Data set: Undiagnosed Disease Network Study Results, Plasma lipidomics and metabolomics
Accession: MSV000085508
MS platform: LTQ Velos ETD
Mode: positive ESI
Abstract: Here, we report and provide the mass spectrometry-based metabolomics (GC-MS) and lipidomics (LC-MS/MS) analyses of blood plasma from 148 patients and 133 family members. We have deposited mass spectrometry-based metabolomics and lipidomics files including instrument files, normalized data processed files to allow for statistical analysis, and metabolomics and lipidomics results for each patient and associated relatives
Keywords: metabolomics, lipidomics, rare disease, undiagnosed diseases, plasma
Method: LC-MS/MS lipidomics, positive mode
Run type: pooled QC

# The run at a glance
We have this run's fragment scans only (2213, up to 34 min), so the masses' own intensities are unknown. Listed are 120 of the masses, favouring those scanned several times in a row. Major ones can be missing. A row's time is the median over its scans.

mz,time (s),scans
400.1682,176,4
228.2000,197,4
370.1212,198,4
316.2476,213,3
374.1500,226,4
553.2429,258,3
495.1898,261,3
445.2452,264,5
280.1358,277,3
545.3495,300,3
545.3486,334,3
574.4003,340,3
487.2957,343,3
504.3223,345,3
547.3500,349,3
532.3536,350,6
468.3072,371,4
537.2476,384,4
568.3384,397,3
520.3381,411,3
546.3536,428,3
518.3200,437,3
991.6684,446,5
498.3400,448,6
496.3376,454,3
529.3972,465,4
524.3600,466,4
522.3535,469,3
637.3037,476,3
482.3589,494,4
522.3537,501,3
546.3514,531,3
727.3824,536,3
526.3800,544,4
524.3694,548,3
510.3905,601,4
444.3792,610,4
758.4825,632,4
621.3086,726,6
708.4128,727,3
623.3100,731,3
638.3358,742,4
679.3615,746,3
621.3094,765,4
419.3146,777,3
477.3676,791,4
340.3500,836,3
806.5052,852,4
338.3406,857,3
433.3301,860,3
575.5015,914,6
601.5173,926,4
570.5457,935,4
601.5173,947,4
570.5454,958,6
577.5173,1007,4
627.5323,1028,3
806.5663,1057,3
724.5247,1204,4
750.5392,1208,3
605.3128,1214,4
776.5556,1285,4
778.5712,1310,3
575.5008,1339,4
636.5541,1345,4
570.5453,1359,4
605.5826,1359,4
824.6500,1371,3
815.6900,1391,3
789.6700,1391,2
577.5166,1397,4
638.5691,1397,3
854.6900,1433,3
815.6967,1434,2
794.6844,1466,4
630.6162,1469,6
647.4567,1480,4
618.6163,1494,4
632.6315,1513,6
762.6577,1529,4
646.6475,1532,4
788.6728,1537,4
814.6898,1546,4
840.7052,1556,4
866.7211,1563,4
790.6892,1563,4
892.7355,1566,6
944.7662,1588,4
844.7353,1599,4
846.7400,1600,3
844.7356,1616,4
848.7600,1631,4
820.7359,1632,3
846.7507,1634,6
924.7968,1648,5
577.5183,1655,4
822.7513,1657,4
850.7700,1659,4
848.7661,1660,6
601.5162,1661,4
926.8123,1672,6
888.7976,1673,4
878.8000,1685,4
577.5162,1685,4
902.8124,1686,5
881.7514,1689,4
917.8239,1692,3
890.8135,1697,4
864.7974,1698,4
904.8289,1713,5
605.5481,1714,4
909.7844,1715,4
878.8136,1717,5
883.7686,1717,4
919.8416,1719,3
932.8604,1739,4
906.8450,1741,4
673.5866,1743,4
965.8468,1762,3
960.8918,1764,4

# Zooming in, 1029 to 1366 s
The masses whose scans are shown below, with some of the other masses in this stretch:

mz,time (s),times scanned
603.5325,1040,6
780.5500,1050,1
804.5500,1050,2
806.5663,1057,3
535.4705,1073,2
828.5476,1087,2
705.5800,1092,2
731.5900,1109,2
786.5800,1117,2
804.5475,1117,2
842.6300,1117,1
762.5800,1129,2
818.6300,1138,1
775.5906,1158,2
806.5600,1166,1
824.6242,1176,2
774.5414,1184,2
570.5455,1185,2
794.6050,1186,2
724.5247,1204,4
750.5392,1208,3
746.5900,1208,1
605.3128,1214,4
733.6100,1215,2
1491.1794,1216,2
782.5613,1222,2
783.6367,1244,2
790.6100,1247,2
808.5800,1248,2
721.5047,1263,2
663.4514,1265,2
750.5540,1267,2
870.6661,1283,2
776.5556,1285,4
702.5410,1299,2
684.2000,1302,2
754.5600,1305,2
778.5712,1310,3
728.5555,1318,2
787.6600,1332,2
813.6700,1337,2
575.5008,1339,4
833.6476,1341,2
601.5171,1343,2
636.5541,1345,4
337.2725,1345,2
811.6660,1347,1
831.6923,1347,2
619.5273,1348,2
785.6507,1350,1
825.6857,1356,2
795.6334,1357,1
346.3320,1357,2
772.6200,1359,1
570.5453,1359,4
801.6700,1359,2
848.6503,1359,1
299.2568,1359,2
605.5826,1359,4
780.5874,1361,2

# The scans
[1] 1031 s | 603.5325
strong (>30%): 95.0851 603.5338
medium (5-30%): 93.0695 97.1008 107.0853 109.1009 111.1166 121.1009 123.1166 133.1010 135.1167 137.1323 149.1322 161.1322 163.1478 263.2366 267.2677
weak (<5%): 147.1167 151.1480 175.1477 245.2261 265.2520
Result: Ion C39H71O4+, likely [M+H-H2O]+ of C39H72O5; structure open. Likely class: Glycerolipids.
Peak formulas, by exact mass:
  m/z 93.0695 C7H9+
  m/z 95.0851 C7H11+
  m/z 97.1008 C7H13+
  m/z 107.0853 C8H11+
  m/z 109.1009 C8H13+
  m/z 111.1166 C8H15+
  m/z 121.1009 C9H13+
  m/z 123.1166 C9H15+
  m/z 133.1010 C10H13+
  m/z 135.1167 C10H15+
  m/z 137.1323 C10H17+
  m/z 147.1167 C11H15+
  m/z 149.1322 C11H17+
  m/z 151.1480 C11H19+
  m/z 161.1322 C12H17+
  m/z 163.1478 C12H19+
  m/z 175.1477 C13H19+
  m/z 245.2261 C18H29+
  m/z 263.2366 C18H31O+
  m/z 265.2520 C18H33O+
  m/z 267.2677 C18H35O+
  m/z 603.5338 C39H71O4+ (precursor)

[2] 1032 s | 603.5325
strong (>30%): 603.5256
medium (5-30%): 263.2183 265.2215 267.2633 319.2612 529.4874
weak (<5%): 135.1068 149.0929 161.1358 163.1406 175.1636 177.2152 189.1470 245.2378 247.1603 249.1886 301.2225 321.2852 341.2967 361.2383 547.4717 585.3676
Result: Neutral losses: C4H8 to 547.4717. No formula scored well. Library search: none.

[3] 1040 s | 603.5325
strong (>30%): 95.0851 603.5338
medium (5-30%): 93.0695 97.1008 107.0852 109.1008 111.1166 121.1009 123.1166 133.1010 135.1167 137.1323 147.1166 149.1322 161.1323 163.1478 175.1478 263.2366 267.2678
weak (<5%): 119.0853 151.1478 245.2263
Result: Ion C39H71O4+, likely [M+H-H2O]+ of C39H72O5; structure open. Likely class: Glycerolipids.
Peak formulas, by exact mass:
  m/z 93.0695 C7H9+
  m/z 95.0851 C7H11+
  m/z 97.1008 C7H13+
  m/z 107.0852 C8H11+
  m/z 109.1008 C8H13+
  m/z 111.1166 C8H15+
  m/z 119.0853 C9H11+
  m/z 121.1009 C9H13+
  m/z 123.1166 C9H15+
  m/z 133.1010 C10H13+
  m/z 135.1167 C10H15+
  m/z 137.1323 C10H17+
  m/z 147.1166 C11H15+
  m/z 149.1322 C11H17+
  m/z 151.1478 C11H19+
  m/z 161.1323 C12H17+
  m/z 163.1478 C12H19+
  m/z 175.1478 C13H19+
  m/z 245.2263 C18H29+
  m/z 263.2366 C18H31O+
  m/z 267.2678 C18H35O+
  m/z 603.5338 C39H71O4+ (precursor)

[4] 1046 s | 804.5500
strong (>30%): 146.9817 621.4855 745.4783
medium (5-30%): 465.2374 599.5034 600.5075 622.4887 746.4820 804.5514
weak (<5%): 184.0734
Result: Ion C44H80NNaO8P+, likely [M+Na]+ of C44H80NO8P; structure open. Likely class: Glycerophospholipids.
Peak formulas, by exact mass:
  m/z 146.9817 C2H5NaO4P+
  m/z 599.5034 C39H67O4+
  m/z 745.4783 C41H71NaO8P+
  m/z 804.5514 C44H80NNaO8P+ (precursor)

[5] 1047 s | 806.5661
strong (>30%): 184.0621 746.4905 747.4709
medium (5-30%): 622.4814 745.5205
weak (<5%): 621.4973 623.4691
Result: Ion formula probably C46H81NO8P+. This scan alone may not settle the call.

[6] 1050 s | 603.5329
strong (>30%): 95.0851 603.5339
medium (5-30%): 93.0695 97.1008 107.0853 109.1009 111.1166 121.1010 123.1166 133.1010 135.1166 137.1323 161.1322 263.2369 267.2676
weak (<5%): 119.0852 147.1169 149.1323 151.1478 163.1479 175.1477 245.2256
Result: Ion C39H71O4+, likely [M+H-H2O]+ of C39H72O5; structure open. Likely class: Glycerolipids.
Peak formulas, by exact mass:
  m/z 93.0695 C7H9+
  m/z 95.0851 C7H11+
  m/z 97.1008 C7H13+
  m/z 107.0853 C8H11+
  m/z 109.1009 C8H13+
  m/z 111.1166 C8H15+
  m/z 119.0852 C9H11+
  m/z 121.1010 C9H13+
  m/z 123.1166 C9H15+
  m/z 133.1010 C10H13+
  m/z 135.1166 C10H15+
  m/z 137.1323 C10H17+
  m/z 147.1169 C11H15+
  m/z 149.1323 C11H17+
  m/z 151.1478 C11H19+
  m/z 161.1322 C12H17+
  m/z 163.1479 C12H19+
  m/z 175.1477 C13H19+
  m/z 245.2256 C18H29+
  m/z 263.2369 C18H31O+
  m/z 267.2676 C18H35O+
  m/z 603.5339 C39H71O4+ (precursor)

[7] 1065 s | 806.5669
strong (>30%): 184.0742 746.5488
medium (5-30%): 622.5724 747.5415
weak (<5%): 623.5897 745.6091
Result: Level 3: PC 38:6 | C46H80NO8P | [M+H]+. Only the total of carbons and double bonds is known.
Peak formulas, by exact mass:
  m/z 746.5488 C44H77NO6P+

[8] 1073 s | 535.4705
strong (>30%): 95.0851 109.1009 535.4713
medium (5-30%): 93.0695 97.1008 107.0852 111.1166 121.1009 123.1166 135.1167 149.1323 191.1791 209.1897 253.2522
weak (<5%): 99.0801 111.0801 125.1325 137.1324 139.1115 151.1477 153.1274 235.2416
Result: Ion formula C34H63O4+; adduct and structure open. Likely class: Glycerolipids.
Peak formulas, by exact mass:
  m/z 93.0695 C7H9+
  m/z 95.0851 C7H11+
  m/z 97.1008 C7H13+
  m/z 107.0852 C8H11+
  m/z 109.1009 C8H13+
  m/z 111.0801 C7H11O+
  m/z 111.1166 C8H15+
  m/z 121.1009 C9H13+
  m/z 123.1166 C9H15+
  m/z 125.1325 C9H17+
  m/z 135.1167 C10H15+
  m/z 137.1324 C10H17+
  m/z 139.1115 C9H15O+
  m/z 149.1323 C11H17+
  m/z 151.1477 C11H19+
  m/z 153.1274 C10H17O+
  m/z 191.1791 C14H23+
  m/z 209.1897 C14H25O+
  m/z 235.2416 C17H31+
  m/z 253.2522 C17H33O+
  m/z 535.4713 C34H63O4+ (precursor)

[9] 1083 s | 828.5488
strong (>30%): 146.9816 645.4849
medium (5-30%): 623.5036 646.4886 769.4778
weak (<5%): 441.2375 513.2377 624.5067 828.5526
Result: Ion C46H80NNaO8P+, likely [M+Na]+ of C46H80NO8P; structure open. Likely class: Glycerophospholipids.
Peak formulas, by exact mass:
  m/z 146.9816 C2H5NaO4P+
  m/z 513.2377 C27H39NaO6P+
  m/z 623.5036 C41H67O4+
  m/z 769.4778 C43H71NaO8P+
  m/z 828.5526 C46H80NNaO8P+ (precursor)

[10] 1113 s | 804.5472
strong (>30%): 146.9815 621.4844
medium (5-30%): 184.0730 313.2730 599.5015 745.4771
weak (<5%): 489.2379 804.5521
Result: Ion C44H80NNaO8P+, likely [M+Na]+ of C44H80NO8P; structure open. Likely class: Glycerophospholipids.
Peak formulas, by exact mass:
  m/z 146.9815 C2H5NaO4P+
  m/z 313.2730 C19H37O3+
  m/z 745.4771 C41H71NaO8P+
  m/z 804.5521 C44H80NNaO8P+ (precursor)

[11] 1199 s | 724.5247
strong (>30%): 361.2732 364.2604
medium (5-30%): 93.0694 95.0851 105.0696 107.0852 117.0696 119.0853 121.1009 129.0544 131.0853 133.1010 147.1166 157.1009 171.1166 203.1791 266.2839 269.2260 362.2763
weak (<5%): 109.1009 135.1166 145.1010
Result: Ion formula C41H75NO7P+; adduct and structure open. Likely class: Glycerophospholipids.
Peak formulas, by exact mass:
  m/z 93.0694 C7H9+
  m/z 95.0851 C7H11+
  m/z 105.0696 C8H9+
  m/z 107.0852 C8H11+
  m/z 109.1009 C8H13+
  m/z 117.0696 C9H9+
  m/z 119.0853 C9H11+
  m/z 121.1009 C9H13+
  m/z 129.0544 C6H9O3+
  m/z 131.0853 C10H11+
  m/z 133.1010 C10H13+
  m/z 135.1166 C10H15+
  m/z 145.1010 C11H13+
  m/z 147.1166 C11H15+
  m/z 157.1009 C12H13+
  m/z 171.1166 C13H15+
  m/z 203.1791 C15H23+
  m/z 266.2839 C18H36N+
  m/z 269.2260 C20H29+
  m/z 361.2732 C23H37O3+
  m/z 364.2604 C18H39NO4P+

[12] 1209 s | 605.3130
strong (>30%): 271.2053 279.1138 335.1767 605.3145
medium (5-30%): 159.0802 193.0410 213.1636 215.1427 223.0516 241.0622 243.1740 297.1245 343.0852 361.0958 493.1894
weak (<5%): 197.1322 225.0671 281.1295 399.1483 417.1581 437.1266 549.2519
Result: Level 2: Bis (2,4-di-tert-butylphenyl) pentaerythritol diphosphite | C33H50O6P2 | [M+H]+ | CC(C)(C)c1ccc(OP2OCC3(CO2)COP(Oc2ccc(C(C)(C)C)cc2C(C)(C)C)OC3)c(C(C)(C)C)c1.
Peak formulas, by exact mass:
  m/z 159.0802 C11H11O+
  m/z 213.1636 C16H21+
  m/z 215.1427 C15H19O+
  m/z 223.0516 C11H12O3P+
  m/z 243.1740 C17H23O+
  m/z 271.2053 C19H27O+
  m/z 279.1138 C15H20O3P+
  m/z 335.1767 C19H28O3P+
  m/z 605.3145 C33H51O6P2+ (precursor)

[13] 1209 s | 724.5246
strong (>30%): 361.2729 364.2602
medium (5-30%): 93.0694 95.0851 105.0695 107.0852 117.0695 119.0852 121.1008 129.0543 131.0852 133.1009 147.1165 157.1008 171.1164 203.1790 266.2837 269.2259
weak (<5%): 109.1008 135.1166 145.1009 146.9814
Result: Ion formula C41H75NO7P+; adduct and structure open. Likely class: Glycerophospholipids.
Peak formulas, by exact mass:
  m/z 93.0694 C7H9+
  m/z 95.0851 C7H11+
  m/z 105.0695 C8H9+
  m/z 107.0852 C8H11+
  m/z 109.1008 C8H13+
  m/z 117.0695 C9H9+
  m/z 119.0852 C9H11+
  m/z 121.1008 C9H13+
  m/z 129.0543 C6H9O3+
  m/z 131.0852 C10H11+
  m/z 133.1009 C10H13+
  m/z 135.1166 C10H15+
  m/z 145.1009 C11H13+
  m/z 147.1165 C11H15+
  m/z 157.1008 C12H13+
  m/z 171.1164 C13H15+
  m/z 203.1790 C15H23+
  m/z 266.2837 C18H36N+
  m/z 269.2259 C20H29+
  m/z 361.2729 C23H37O3+
  m/z 364.2602 C18H39NO4P+

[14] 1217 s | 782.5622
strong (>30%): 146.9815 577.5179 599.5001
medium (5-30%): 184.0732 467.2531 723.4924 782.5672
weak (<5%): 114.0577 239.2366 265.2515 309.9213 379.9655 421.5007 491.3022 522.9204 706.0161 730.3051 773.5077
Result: Lipid PC 34:1 (C42H82NO8P, [M+Na]+); chains and positions are not fixed.
Peak formulas, by exact mass:
  m/z 146.9815 C2H5NaO4P+
  m/z 467.2531 C23H41NaO6P+
  m/z 577.5179 C37H69O4+
  m/z 723.4924 C39H73NaO8P+
  m/z 782.5672 C42H82NNaO8P+ (precursor)

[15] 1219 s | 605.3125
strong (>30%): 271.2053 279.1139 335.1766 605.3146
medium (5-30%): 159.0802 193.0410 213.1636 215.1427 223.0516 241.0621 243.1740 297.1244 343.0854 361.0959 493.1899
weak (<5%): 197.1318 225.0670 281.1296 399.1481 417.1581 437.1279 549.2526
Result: Neutral formula C33H50O6P2 ([M+H]+); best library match Bis (2,4-di-tert-butylphenyl) pentaerythritol diphosphite, SMILES CC(C)(C)c1ccc(OP2OCC3(CO2)COP(Oc2ccc(C(C)(C)C)cc2C(C)(C)C)OC3)c(C(C)(C)C)c1.
Peak formulas, by exact mass:
  m/z 159.0802 C11H11O+
  m/z 213.1636 C16H21+
  m/z 215.1427 C15H19O+
  m/z 223.0516 C11H12O3P+
  m/z 243.1740 C17H23O+
  m/z 271.2053 C19H27O+
  m/z 279.1139 C15H20O3P+
  m/z 335.1766 C19H28O3P+
  m/z 605.3146 C33H51O6P2+ (precursor)

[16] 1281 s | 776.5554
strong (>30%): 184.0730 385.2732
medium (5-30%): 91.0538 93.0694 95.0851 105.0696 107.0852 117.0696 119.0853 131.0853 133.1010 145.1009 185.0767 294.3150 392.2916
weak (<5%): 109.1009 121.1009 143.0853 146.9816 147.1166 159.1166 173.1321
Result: Ion formula C45H79NO7P+; adduct and structure open. Likely class: Glycerophospholipids.
Peak formulas, by exact mass:
  m/z 91.0538 C7H7+
  m/z 93.0694 C7H9+
  m/z 95.0851 C7H11+
  m/z 105.0696 C8H9+
  m/z 107.0852 C8H11+
  m/z 117.0696 C9H9+
  m/z 119.0853 C9H11+
  m/z 121.1009 C9H13+
  m/z 131.0853 C10H11+
  m/z 133.1010 C10H13+
  m/z 145.1009 C11H13+
  m/z 184.0730 C5H15NO4P+
  m/z 294.3150 C20H40N+
  m/z 385.2732 C25H37O3+
  m/z 392.2916 C20H43NO4P+

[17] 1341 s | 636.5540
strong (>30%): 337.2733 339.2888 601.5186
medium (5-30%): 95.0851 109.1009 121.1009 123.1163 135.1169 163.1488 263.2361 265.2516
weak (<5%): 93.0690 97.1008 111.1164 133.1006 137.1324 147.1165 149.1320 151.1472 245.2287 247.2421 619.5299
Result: The fragments point to diacylglycerol: DG 18:1_18:2, C39H70O5, [M+NH4]+. Double-bond positions are not determined.
Peak formulas, by exact mass:
  m/z 95.0851 C7H11+
  m/z 97.1008 C7H13+
  m/z 109.1009 C8H13+
  m/z 121.1009 C9H13+
  m/z 123.1163 C9H15+
  m/z 135.1169 C10H15+
  m/z 263.2361 C18H31O+
  m/z 265.2516 C18H33O+
  m/z 337.2733 C21H37O3+
  m/z 339.2888 C21H39O3+
  m/z 601.5186 C39H69O4+

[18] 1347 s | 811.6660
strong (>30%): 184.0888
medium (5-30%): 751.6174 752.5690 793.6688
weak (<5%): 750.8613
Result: Tentatively the lipid SM 42:3;O2 (C47H91N2O6P, [M+H]+). This scan alone may not settle the call.

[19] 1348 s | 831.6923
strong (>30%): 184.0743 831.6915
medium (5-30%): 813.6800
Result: Ion C47H96N2O7P+, likely [M+H]+ of C47H95N2O7P; structure open. This scan alone may not settle the call.
Peak formulas, by exact mass:
  m/z 813.6800 C47H94N2O6P+
  m/z 831.6915 C47H96N2O7P+ (precursor)

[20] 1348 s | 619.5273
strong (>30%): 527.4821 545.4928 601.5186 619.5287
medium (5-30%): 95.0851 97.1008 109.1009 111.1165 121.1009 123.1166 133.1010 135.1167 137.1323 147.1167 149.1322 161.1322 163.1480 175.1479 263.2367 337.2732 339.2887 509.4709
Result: Appears at about the same time as scan 17, and together they fit one molecule, C39H70O5, as [M+NH4]+ there and [M+H]+ here. The ion is then C39H71O5+.
Peak formulas, by exact mass:
  m/z 95.0851 C7H11+
  m/z 97.1008 C7H13+
  m/z 109.1009 C8H13+
  m/z 111.1165 C8H15+
  m/z 121.1009 C9H13+
  m/z 123.1166 C9H15+
  m/z 133.1010 C10H13+
  m/z 135.1167 C10H15+
  m/z 137.1323 C10H17+
  m/z 147.1167 C11H15+
  m/z 149.1322 C11H17+
  m/z 161.1322 C12H17+
  m/z 163.1480 C12H19+
  m/z 175.1479 C13H19+
  m/z 263.2367 C18H31O+
  m/z 337.2732 C21H37O3+
  m/z 339.2887 C21H39O3+
  m/z 509.4709 C36H61O+
  m/z 527.4821 C36H63O2+
  m/z 545.4928 C36H65O3+
  m/z 601.5186 C39H69O4+
  m/z 619.5287 C39H71O5+ (precursor)

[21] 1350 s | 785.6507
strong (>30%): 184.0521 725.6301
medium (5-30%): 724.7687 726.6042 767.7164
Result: Likely the lipid SM 40:2;O2 (C45H89N2O6P, [M+H]+).
Peak formulas, by exact mass:
  m/z 725.6301 C43H86N2O4P+

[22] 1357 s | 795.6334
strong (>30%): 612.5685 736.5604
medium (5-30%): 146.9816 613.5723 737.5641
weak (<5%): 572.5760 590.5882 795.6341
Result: Ion C44H89N2NaO6P+, likely [M+Na]+ of C44H89N2O6P; structure open. Likely class: Sphingolipids.
Peak formulas, by exact mass:
  m/z 146.9816 C2H5NaO4P+
  m/z 736.5604 C41H80NNaO6P+
  m/z 795.6341 C44H89N2NaO6P+ (precursor)

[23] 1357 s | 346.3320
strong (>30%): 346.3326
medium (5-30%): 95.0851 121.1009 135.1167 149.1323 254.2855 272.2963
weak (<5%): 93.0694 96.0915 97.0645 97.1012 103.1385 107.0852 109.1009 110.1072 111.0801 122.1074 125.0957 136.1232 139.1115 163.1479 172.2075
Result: By mass alone: 139.1115 C9H15O+, 135.1167 C10H15+, 125.0957 C8H13O+, 121.1009 C9H13+, 111.0801 C7H11O+, 109.1009 C8H13+, 107.0852 C8H11+, 97.1012 C7H13+, 97.0645 C6H9O+, 95.0851 C7H11+, 93.0694 C7H9+. No formula scored well. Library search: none.

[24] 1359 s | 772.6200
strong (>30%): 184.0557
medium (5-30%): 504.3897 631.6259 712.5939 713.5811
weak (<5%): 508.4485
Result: Ion formula probably C44H87NO7P+. This scan alone may not settle the call. Some main peaks are unassigned, so the spectrum may be mixed.

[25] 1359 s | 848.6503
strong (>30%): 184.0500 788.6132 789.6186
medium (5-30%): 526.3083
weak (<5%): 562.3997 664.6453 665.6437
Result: Ion formula C50H91NO7P+; adduct and structure open. This scan alone may not settle the call.

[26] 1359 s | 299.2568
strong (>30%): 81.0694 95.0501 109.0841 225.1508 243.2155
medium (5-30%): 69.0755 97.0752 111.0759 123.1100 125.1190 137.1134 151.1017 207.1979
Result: Ion formula C18H35O3+; adduct and structure open. This scan alone may not settle the call. Some main peaks are unassigned, so the spectrum may be mixed.

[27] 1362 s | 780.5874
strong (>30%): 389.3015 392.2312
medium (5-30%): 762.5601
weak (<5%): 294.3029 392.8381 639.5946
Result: Ion formula probably C45H83NO7P+. Likely class: Glycerophospholipids.

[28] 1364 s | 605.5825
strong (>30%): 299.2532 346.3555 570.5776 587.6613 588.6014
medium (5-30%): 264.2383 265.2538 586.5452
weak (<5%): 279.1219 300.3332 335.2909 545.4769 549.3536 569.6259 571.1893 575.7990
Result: Likely inorganic or metal-containing ion. This scan alone may not settle the call.

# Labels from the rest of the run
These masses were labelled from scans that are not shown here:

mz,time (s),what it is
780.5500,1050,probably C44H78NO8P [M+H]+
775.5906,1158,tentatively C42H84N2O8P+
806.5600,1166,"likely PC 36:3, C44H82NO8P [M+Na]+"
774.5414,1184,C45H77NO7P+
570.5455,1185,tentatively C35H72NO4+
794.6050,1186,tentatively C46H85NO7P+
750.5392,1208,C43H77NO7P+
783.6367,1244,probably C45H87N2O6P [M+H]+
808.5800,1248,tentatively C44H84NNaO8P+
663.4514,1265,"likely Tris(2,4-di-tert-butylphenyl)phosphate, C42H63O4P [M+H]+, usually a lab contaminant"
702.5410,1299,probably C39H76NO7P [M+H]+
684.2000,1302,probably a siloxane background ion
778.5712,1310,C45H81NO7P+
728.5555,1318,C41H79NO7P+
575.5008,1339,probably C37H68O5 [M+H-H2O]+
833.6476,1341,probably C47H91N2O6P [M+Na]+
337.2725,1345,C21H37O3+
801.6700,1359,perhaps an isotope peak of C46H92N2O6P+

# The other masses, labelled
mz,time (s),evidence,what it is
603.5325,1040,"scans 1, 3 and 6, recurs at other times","probably C39H72O5 [M+H-H2O]+ (perhaps background, or a peak's tail)"
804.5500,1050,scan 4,probably C44H80NO8P [M+Na]+
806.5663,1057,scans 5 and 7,"PC 38:6, C46H80NO8P [M+H]+"
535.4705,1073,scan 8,C34H63O4+
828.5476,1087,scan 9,probably C46H80NO8P [M+Na]+
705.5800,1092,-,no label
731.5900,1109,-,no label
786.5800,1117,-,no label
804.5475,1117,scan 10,probably C44H80NO8P [M+Na]+
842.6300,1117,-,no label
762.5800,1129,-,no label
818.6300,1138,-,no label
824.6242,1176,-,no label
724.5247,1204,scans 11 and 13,C41H75NO7P+
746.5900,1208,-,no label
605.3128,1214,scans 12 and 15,"putatively Bis (2,4-di-tert-butylphenyl) pentaerythritol diphosphite, C33H50O6P2 [M+H]+, usually a lab contaminant"
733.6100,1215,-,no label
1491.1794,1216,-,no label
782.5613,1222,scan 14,"PC 34:1, C42H82NO8P [M+Na]+"
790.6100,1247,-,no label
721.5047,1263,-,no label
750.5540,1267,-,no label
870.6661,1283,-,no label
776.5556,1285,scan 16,C45H79NO7P+
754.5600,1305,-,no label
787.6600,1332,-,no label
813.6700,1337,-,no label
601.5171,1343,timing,probably [M+H-H2O]+ of the molecule that gives 636.5541 (DG 18:1_18:2)
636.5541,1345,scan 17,"DG 18:1_18:2, C39H70O5 [M+NH4]+"
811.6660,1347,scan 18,"tentatively SM 42:3;O2, C47H91N2O6P [M+H]+"
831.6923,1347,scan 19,probably C47H95N2O7P [M+H]+
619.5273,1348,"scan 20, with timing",probably [M+H]+ of the molecule that gives 636.5541 (DG 18:1_18:2)
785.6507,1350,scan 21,"likely SM 40:2;O2, C45H89N2O6P [M+H]+"
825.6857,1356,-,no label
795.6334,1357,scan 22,probably C44H89N2O6P [M+Na]+
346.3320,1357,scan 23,no label
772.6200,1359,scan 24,tentatively C44H87NO7P+ (the spectrum may be mixed)
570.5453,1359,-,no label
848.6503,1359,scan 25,probably C50H91NO7P+
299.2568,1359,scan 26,probably C18H35O3+ (the spectrum may be mixed)
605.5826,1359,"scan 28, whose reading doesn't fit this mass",no label
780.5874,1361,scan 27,tentatively C45H83NO7P+

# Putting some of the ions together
- At 1345 s, 3 masses probably come from one molecule, DG 18:1_18:2 (C39H70O5): 636.5541 [M+NH4]+, 619.5273 [M+H]+ and 601.5171 [M+H-H2O]+.